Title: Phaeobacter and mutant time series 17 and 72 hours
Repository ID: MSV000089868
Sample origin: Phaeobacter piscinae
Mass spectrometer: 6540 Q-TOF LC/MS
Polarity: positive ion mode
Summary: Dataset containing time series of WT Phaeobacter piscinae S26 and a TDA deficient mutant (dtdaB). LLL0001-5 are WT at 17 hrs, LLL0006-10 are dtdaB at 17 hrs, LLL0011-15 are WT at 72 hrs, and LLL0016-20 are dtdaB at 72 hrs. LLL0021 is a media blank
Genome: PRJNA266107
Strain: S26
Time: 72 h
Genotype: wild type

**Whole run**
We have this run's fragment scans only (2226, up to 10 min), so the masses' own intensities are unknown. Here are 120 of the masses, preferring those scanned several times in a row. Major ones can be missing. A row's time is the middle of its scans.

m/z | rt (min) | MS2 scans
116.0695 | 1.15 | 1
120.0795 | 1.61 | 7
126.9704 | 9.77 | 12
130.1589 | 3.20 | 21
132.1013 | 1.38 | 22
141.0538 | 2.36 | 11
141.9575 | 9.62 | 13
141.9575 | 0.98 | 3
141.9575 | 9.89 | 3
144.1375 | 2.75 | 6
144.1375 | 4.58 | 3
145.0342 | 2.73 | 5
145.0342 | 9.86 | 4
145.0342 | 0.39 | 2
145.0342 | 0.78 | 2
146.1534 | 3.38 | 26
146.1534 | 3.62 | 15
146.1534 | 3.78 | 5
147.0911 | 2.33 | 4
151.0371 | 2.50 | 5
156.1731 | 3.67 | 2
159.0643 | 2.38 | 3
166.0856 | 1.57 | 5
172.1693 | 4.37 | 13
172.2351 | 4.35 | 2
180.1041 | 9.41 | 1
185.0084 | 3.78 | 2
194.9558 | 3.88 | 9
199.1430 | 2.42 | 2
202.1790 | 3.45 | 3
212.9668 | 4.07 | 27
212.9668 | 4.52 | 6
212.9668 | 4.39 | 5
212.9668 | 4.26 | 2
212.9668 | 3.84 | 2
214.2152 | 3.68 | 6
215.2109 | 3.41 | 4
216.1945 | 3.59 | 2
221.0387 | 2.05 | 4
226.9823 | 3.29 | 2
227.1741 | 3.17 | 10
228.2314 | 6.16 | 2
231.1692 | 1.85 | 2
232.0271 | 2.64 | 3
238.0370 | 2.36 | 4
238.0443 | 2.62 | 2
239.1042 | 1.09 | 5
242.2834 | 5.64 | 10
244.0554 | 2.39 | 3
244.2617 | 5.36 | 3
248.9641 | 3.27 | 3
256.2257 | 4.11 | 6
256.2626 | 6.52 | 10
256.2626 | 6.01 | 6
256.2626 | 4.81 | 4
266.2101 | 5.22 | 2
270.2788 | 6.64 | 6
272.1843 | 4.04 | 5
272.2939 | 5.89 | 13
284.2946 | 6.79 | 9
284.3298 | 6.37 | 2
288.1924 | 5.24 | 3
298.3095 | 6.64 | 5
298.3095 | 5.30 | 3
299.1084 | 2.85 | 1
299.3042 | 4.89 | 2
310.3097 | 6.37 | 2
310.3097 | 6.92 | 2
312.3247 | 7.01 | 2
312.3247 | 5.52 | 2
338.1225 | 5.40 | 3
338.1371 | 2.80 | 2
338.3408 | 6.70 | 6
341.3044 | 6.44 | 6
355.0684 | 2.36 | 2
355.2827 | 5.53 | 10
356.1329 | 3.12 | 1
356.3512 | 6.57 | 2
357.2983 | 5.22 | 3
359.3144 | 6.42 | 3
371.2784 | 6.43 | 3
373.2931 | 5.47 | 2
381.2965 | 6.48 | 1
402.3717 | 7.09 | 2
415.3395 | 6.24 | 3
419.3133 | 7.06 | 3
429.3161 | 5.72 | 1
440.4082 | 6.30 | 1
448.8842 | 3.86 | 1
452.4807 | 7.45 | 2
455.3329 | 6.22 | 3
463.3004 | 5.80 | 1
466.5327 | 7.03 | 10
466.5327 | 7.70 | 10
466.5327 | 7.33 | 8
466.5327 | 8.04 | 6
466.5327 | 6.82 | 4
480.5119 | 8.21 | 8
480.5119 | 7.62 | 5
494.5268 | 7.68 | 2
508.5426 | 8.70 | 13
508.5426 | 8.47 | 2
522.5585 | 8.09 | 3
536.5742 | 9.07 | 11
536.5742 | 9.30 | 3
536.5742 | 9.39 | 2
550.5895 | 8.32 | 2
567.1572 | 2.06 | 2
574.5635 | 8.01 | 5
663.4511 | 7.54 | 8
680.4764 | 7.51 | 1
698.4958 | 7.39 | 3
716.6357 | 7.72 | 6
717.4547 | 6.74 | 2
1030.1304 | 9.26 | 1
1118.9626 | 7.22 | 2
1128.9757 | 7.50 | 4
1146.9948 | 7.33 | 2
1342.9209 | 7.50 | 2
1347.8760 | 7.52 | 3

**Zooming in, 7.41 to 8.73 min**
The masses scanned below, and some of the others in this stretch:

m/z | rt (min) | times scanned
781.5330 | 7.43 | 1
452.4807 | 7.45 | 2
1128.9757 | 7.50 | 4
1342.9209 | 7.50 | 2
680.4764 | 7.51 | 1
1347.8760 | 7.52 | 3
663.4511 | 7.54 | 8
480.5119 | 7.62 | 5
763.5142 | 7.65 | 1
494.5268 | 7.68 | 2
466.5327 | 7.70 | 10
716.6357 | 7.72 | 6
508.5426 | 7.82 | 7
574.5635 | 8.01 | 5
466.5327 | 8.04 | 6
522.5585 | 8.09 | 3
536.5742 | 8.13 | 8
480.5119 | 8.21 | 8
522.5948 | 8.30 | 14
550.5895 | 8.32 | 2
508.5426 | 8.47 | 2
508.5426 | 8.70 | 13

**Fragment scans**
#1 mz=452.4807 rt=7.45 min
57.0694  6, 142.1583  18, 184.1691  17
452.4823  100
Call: Composition C30H62NO+; not identified further. (p = 0.98).
Assigned peaks: 452.4823 C30H62NO+ (precursor); 184.1691 C11H22NO+; 142.1583 C9H20N+; 57.0694 C4H9+

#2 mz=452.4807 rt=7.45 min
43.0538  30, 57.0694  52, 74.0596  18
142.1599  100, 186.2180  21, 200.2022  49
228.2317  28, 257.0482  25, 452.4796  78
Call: Composition C30H62NO+; not identified further. (p = 0.96).
Assigned peaks: 452.4796 C30H62NO+ (precursor); 228.2317 C14H30NO+; 142.1599 C9H20N+; 74.0596 C3H8NO+; 57.0694 C4H9+; 43.0538 C3H7+
Candidates, with the chance of each: 8% CCCCCCCCCCCC(=O)[N+](CCCCCC)(CCCCCC)CCCCCC as [M]+ (in silico); 4% N-octadecyldodecanamide, CCCCCCCCCCCCCCCCCCNC(=O)CCCCCCCCCCC as [M+H]+; 88% something else

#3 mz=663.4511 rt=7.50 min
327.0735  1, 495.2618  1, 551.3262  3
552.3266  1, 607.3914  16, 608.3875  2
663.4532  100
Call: Composition C42H64O4P+; not identified further. (p = 0.92).
Assigned peaks: 663.4532 C42H64O4P+ (precursor); 607.3914 C38H56O4P+ loss of C4H8; 551.3262 C34H48O4P+; 495.2618 C30H40O4P+

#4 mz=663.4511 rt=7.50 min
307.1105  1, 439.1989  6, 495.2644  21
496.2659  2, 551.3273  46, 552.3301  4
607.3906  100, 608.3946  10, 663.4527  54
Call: C42H63O4P, [M+H]+: Tris(2,4-di-tert-butylphenyl)phosphate or an isomer (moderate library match). c1c(C(C)(C)C)ccc(OP(=O)(Oc2ccc(C(C)(C)C)cc2C(C)(C)C)Oc2ccc(C(C)(C)C)cc2C(C)(C)C)c1C(C)(C)C.
Assigned peaks: 663.4527 C42H64O4P+ (precursor); 607.3906 C38H56O4P+ loss of C4H8; 551.3273 C34H48O4P+; 495.2644 C30H40O4P+

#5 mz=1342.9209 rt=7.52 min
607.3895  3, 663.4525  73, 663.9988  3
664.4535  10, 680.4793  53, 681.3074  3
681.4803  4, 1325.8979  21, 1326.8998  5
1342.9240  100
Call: Appears at about the same time as scan 4, and together they fit one molecule, C42H63O4P, as [M+H]+ there and [2M+NH4]+ here. The ion is then C84H130NO8P2+.

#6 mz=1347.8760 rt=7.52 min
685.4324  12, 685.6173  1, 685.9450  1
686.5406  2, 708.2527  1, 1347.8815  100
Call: Comes out with scan 4, and the two masses fit one molecule, C42H63O4P, as [M+H]+ there and [2M+Na]+ here. So this ion is probably C84H126NaO8P2+.

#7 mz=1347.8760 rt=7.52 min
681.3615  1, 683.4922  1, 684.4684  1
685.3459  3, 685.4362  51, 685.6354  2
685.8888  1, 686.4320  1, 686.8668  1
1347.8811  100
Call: Appears at about the same time as scan 4, and together they fit one molecule, C42H63O4P, as [M+H]+ there and [2M+Na]+ here. The ion is then C84H126NaO8P2+.

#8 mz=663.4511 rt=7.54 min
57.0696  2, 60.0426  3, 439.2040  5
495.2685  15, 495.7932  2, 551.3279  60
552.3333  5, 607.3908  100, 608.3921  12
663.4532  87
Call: Formula C42H63O4P, ion [M+H]+. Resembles Tris(2,4-di-tert-butylphenyl)phosphate (c1c(C(C)(C)C)ccc(OP(=O)(Oc2ccc(C(C)(C)C)cc2C(C)(C)C)Oc2ccc(C(C)(C)C)cc2C(C)(C)C)c1C(C)(C)C) but not peak for peak; possibly an isomer.
Assigned peaks: 663.4532 C42H64O4P+ (precursor); 607.3908 C38H56O4P+ loss of C4H8; 551.3279 C34H48O4P+; 495.2685 C30H40O4P+; 439.2040 C26H32O4P+

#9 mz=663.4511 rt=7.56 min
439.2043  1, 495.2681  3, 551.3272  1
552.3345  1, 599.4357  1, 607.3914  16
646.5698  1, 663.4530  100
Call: Likely Tris(2,4-di-tert-butylphenyl)phosphate, CC(C)(C)c1ccc(OP(=O)(Oc2ccc(C(C)(C)C)cc2C(C)(C)C)Oc2ccc(C(C)(C)C)cc2C(C)(C)C)c(C(C)(C)C)c1 (C42H63O4P, [M+H]+). (p = 0.75).
Assigned peaks: 663.4530 C42H64O4P+ (precursor); 607.3914 C38H56O4P+ loss of C4H8; 551.3272 C34H48O4P+; 495.2681 C30H40O4P+; 439.2043 C26H32O4P+
Candidates for C42H63O4P [M+H]+, with the chance of each: 75% Tris(2,4-di-tert-butylphenyl)phosphate, CC(C)(C)c1ccc(OP(=O)(Oc2ccc(C(C)(C)C)cc2C(C)(C)C)Oc2ccc(C(C)(C)C)cc2C(C)(C)C)c(C(C)(C)C)c1; 25% something else

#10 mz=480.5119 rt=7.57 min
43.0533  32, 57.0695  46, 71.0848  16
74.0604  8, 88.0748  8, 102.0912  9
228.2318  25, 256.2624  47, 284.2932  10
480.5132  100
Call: C32H66NO+; most likely C32H65NO as [M+H]+. No structure assigned. (p = 0.98). Likely class: Fatty Acyls.
Assigned peaks: 480.5132 C32H66NO+ (precursor); 284.2932 C18H38NO+; 256.2624 C16H34NO+; 228.2318 C14H30NO+; 102.0912 C5H12NO+; 88.0748 C4H10NO+; 74.0604 C3H8NO+; 71.0848 C5H11+; 57.0695 C4H9+; 43.0533 C3H7+

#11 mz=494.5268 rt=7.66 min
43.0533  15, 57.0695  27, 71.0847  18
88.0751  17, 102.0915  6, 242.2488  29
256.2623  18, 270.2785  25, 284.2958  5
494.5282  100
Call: C33H68NO+; most likely C33H67NO as [M+H]+. No structure assigned. (p = 0.91).
Assigned peaks: 494.5282 C33H68NO+ (precursor); 284.2958 C18H38NO+; 270.2785 C17H36NO+; 256.2623 C16H34NO+; 242.2488 C15H32NO+; 102.0915 C5H12NO+; 88.0751 C4H10NO+; 71.0847 C5H11+; 57.0695 C4H9+; 43.0533 C3H7+

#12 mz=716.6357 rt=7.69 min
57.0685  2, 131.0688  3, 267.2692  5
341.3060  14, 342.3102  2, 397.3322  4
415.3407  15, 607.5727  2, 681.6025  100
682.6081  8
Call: C42H86NO7+; most likely C42H82O7 as [M+NH4]+. No structure assigned. (p = 0.97).
Assigned peaks: 681.6025 C42H81O6+ loss of H2O + NH3; 415.3407 C24H47O5+; 341.3060 C21H41O3+; 267.2692 C18H35O+
Candidates for C42H82O7 [M+NH4]+, with the chance of each: 12% CCCCCCCCCCCCCCCCCC(=O)OCC(O)COCC(O)COC(=O)CCCCCCCCCCCCCCCCC; 7% CCCCCCCCCCCCCCCCCC(=O)OCC(COCC(O)CO)OC(=O)CCCCCCCCCCCCCCCCC; 6% CCCCCCCCCCCCCCCCCC(=O)OC(CO)COCC(CO)OC(=O)CCCCCCCCCCCCCCCCC; 4% CCCCCCCCCCCCCCCCCC(=O)OCC(O)COCC(CO)OC(=O)CCCCCCCCCCCCCCCCC; 3% CCCCCCCCCCCCCCCCCC(=O)OCC(COC(=O)CCCCCCCCCCCCCCCCC)OCC(O)CO (in silico); 68% something else

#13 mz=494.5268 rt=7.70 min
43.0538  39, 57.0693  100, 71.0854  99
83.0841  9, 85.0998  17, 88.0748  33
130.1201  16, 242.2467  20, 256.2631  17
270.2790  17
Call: Ranked ion formulas (unconfirmed): C33H68NO+, score 0.83. Top candidate: [M+H]+ of C33H67NO. Under C33H68NO+: peaks explained: 270.2790 C17H36NO+, 256.2631 C16H34NO+, 242.2467 C15H32NO+, 88.0748 C4H10NO+, 71.0854 C5H11+, 57.0693 C4H9+, 43.0538 C3H7+. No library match.

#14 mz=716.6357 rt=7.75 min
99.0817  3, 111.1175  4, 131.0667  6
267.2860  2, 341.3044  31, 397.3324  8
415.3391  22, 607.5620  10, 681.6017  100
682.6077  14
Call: C42H86NO7+; most likely C42H82O7 as [M+NH4]+. No structure assigned. (p = 0.97).
Assigned peaks: 681.6017 C42H81O6+ loss of H2O + NH3; 607.5620 C39H75O4+; 415.3391 C24H47O5+; 341.3044 C21H41O3+; 111.1175 C8H15+
Candidates for C42H82O7 [M+NH4]+, with the chance of each: 12% CCCCCCCCCCCCCCCCCC(=O)OCC(O)COCC(O)COC(=O)CCCCCCCCCCCCCCCCC; 7% CCCCCCCCCCCCCCCCCC(=O)OCC(COCC(O)CO)OC(=O)CCCCCCCCCCCCCCCCC; 6% CCCCCCCCCCCCCCCCCC(=O)OC(CO)COCC(CO)OC(=O)CCCCCCCCCCCCCCCCC; 4% CCCCCCCCCCCCCCCCCC(=O)OCC(O)COCC(CO)OC(=O)CCCCCCCCCCCCCCCCC; 3% CCCCCCCCCCCCCCCCCC(=O)OCC(COC(=O)CCCCCCCCCCCCCCCCC)OCC(O)CO (in silico); 68% something else

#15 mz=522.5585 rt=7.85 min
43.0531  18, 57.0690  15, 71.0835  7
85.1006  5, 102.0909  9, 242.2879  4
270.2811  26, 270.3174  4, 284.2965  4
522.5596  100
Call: Tentative composition C35H72NO+. (p = 0.79).
Assigned peaks: 522.5596 C35H72NO+ (precursor); 102.0909 C5H12NO+; 85.1006 C6H13+; 57.0690 C4H9+; 43.0531 C3H7+

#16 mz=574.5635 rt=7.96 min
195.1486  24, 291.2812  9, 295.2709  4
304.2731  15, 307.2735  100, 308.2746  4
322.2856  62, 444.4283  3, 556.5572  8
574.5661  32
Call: Ranked ion formulas (unconfirmed): C37H72N3O+, score 0.18. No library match.

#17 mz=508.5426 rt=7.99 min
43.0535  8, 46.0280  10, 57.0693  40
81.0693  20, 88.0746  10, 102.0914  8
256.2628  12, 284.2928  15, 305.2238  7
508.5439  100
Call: C34H70NO+; most likely C34H69NO as [M+H]+. No structure assigned. (p = 0.73).
Assigned peaks: 508.5439 C34H70NO+ (precursor); 284.2928 C18H38NO+; 256.2628 C16H34NO+; 102.0914 C5H12NO+; 88.0746 C4H10NO+; 81.0693 C6H9+; 57.0693 C4H9+; 46.0280 CH4NO+; 43.0535 C3H7+
Candidates for C34H69NO [M+H]+, with the chance of each: 34% N-hexadecyloctadecanamide, CCCCCCCCCCCCCCCCCC(=O)NCCCCCCCCCCCCCCCC; 13% N-octadecylhexadecanamide, CCCCCCCCCCCCCCCCCCNC(=O)CCCCCCCCCCCCCCC; 53% something else

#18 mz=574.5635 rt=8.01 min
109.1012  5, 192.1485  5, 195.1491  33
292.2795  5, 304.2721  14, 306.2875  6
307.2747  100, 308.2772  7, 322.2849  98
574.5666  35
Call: Fragments with one fitting formula: 109.1012 C8H13+. Ranked ion formulas (unconfirmed): C37H72N3O+, score 0.16. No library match.

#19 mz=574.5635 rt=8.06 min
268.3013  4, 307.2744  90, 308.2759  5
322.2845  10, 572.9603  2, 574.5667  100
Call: Ranked ion formulas (unconfirmed): C37H72N3O+, score 0.08. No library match.

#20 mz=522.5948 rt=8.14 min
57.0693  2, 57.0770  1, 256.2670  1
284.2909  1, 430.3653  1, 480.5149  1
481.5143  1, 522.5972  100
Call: Composition C36H76N+; not identified further.

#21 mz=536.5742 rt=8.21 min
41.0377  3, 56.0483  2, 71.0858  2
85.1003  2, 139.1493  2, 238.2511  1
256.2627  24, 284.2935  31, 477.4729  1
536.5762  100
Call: Tentative composition C36H74NO+. (p = 0.60).
Assigned peaks: 536.5762 C36H74NO+ (precursor); 284.2935 C18H38NO+; 256.2627 C16H34NO+; 238.2511 C16H32N+; 85.1003 C6H13+; 71.0858 C5H11+; 56.0483 C3H6N+; 41.0377 C3H5+
Candidates for C36H73NO [M+H]+, with the chance of each: 12% CCCCCCCCCCCCCCCCCCCCNC(=O)CCCCCCCCCCCCCCC (in silico); 10% N-octadecyloctadecanamide, CCCCCCCCCCCCCCCCCCNC(=O)CCCCCCCCCCCCCCCCC; 78% something else

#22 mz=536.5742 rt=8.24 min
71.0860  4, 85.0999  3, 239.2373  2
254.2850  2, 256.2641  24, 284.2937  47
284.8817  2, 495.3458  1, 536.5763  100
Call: Tentative composition C36H74NO+. (p = 0.60).
Assigned peaks: 536.5763 C36H74NO+ (precursor); 284.2937 C18H38NO+; 256.2641 C16H34NO+; 254.2850 C17H36N+; 239.2373 C16H31O+; 85.0999 C6H13+; 71.0860 C5H11+
Candidates for C36H73NO [M+H]+, with the chance of each: 12% CCCCCCCCCCCCCCCCCCCCNC(=O)CCCCCCCCCCCCCCC (in silico); 10% N-octadecyloctadecanamide, CCCCCCCCCCCCCCCCCCNC(=O)CCCCCCCCCCCCCCCCC; 78% something else

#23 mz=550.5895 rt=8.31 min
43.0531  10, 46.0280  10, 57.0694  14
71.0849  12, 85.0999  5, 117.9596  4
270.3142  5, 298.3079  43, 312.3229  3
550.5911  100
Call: Tentative composition C37H76NO+. This scan alone may not settle the call.

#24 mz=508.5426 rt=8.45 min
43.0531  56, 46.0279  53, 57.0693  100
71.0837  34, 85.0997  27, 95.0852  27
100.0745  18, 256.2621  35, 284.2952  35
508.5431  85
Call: C34H70NO+; most likely C34H69NO as [M+H]+. No structure assigned. (p = 0.79).
Assigned peaks: 508.5431 C34H70NO+ (precursor); 284.2952 C18H38NO+; 256.2621 C16H34NO+; 100.0745 C5H10NO+; 95.0852 C7H11+; 57.0693 C4H9+; 46.0279 CH4NO+; 43.0531 C3H7+

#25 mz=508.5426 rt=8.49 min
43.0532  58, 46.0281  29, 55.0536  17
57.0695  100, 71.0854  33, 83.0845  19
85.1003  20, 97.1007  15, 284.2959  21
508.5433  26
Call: C34H70NO+; most likely C34H69NO as [M+H]+. No structure assigned. (p = 0.82).
Assigned peaks: 508.5433 C34H70NO+ (precursor); 284.2959 C18H38NO+; 97.1007 C7H13+; 85.1003 C6H13+; 83.0845 C6H11+; 71.0854 C5H11+; 57.0695 C4H9+; 55.0536 C4H7+; 46.0281 CH4NO+; 43.0532 C3H7+

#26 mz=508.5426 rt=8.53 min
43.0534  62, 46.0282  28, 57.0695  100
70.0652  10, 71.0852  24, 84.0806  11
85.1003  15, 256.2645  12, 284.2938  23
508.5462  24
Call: C34H70NO+; most likely C34H69NO as [M+H]+. No structure assigned. (p = 0.82).
Assigned peaks: 508.5462 C34H70NO+ (precursor); 284.2938 C18H38NO+; 256.2645 C16H34NO+; 85.1003 C6H13+; 84.0806 C5H10N+; 71.0852 C5H11+; 70.0652 C4H8N+; 57.0695 C4H9+; 46.0282 CH4NO+; 43.0534 C3H7+

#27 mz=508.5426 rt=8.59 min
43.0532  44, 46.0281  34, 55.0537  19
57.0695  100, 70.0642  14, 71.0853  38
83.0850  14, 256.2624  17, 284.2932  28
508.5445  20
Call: C34H70NO+; most likely C34H69NO as [M+H]+. No structure assigned. (p = 0.82).
Assigned peaks: 508.5445 C34H70NO+ (precursor); 284.2932 C18H38NO+; 256.2624 C16H34NO+; 83.0850 C6H11+; 71.0853 C5H11+; 70.0642 C4H8N+; 57.0695 C4H9+; 55.0537 C4H7+; 46.0281 CH4NO+; 43.0532 C3H7+

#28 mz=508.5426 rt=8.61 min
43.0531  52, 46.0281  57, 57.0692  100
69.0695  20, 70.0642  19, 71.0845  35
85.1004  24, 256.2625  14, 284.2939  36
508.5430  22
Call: C34H70NO+; most likely C34H69NO as [M+H]+. No structure assigned. (p = 0.82).
Assigned peaks: 508.5430 C34H70NO+ (precursor); 284.2939 C18H38NO+; 256.2625 C16H34NO+; 85.1004 C6H13+; 71.0845 C5H11+; 70.0642 C4H8N+; 69.0695 C5H9+; 57.0692 C4H9+; 46.0281 CH4NO+; 43.0531 C3H7+

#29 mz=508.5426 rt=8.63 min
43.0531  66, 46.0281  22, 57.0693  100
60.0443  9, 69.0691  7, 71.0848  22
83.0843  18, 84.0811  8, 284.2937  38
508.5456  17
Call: C34H70NO+; most likely C34H69NO as [M+H]+. No structure assigned. (p = 0.81).
Assigned peaks: 508.5456 C34H70NO+ (precursor); 284.2937 C18H38NO+; 84.0811 C5H10N+; 83.0843 C6H11+; 71.0848 C5H11+; 69.0691 C5H9+; 60.0443 C2H6NO+; 57.0693 C4H9+; 46.0281 CH4NO+; 43.0531 C3H7+

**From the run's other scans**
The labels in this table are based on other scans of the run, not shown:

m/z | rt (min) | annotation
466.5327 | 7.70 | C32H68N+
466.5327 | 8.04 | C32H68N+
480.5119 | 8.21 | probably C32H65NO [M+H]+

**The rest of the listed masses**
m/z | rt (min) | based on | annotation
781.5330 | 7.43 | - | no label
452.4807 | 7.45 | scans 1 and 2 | C30H62NO+
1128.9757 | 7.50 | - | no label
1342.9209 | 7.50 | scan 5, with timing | probably [2M+NH4]+ of the molecule that gives 663.4511 (likely Tris(2,4-di-tert-butylphenyl)phosphate), usually a lab contaminant
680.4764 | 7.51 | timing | probably [M+NH4]+ of the molecule that gives 663.4511 (likely Tris(2,4-di-tert-butylphenyl)phosphate), usually a lab contaminant
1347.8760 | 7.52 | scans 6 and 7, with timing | probably [2M+Na]+ of the molecule that gives 663.4511 (likely Tris(2,4-di-tert-butylphenyl)phosphate), usually a lab contaminant
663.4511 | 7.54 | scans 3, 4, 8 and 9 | likely Tris(2,4-di-tert-butylphenyl)phosphate, C42H63O4P [M+H]+, usually a lab contaminant
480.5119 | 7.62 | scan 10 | probably C32H65NO [M+H]+
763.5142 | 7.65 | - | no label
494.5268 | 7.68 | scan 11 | probably C33H67NO [M+H]+
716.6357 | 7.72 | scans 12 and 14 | probably C42H82O7 [M+NH4]+
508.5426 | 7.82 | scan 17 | probably C34H69NO [M+H]+
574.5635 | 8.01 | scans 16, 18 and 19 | no label
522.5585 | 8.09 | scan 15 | tentatively C35H72NO+
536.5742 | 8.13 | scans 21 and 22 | tentatively C36H74NO+
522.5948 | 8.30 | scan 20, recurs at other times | probably C36H76N+ (perhaps background, or a peak's tail)
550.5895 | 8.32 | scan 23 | tentatively C37H76NO+
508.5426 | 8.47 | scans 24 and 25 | probably C34H69NO [M+H]+
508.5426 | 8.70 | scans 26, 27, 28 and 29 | probably C34H69NO [M+H]+

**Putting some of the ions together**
- At 7.54 min, 4 masses probably come from one molecule, likely Tris(2,4-di-tert-butylphenyl)phosphate (C42H63O4P), usually a lab contaminant: 663.4511 [M+H]+, 680.4764 [M+NH4]+, 1347.8760 [2M+Na]+ and 1342.9209 [2M+NH4]+.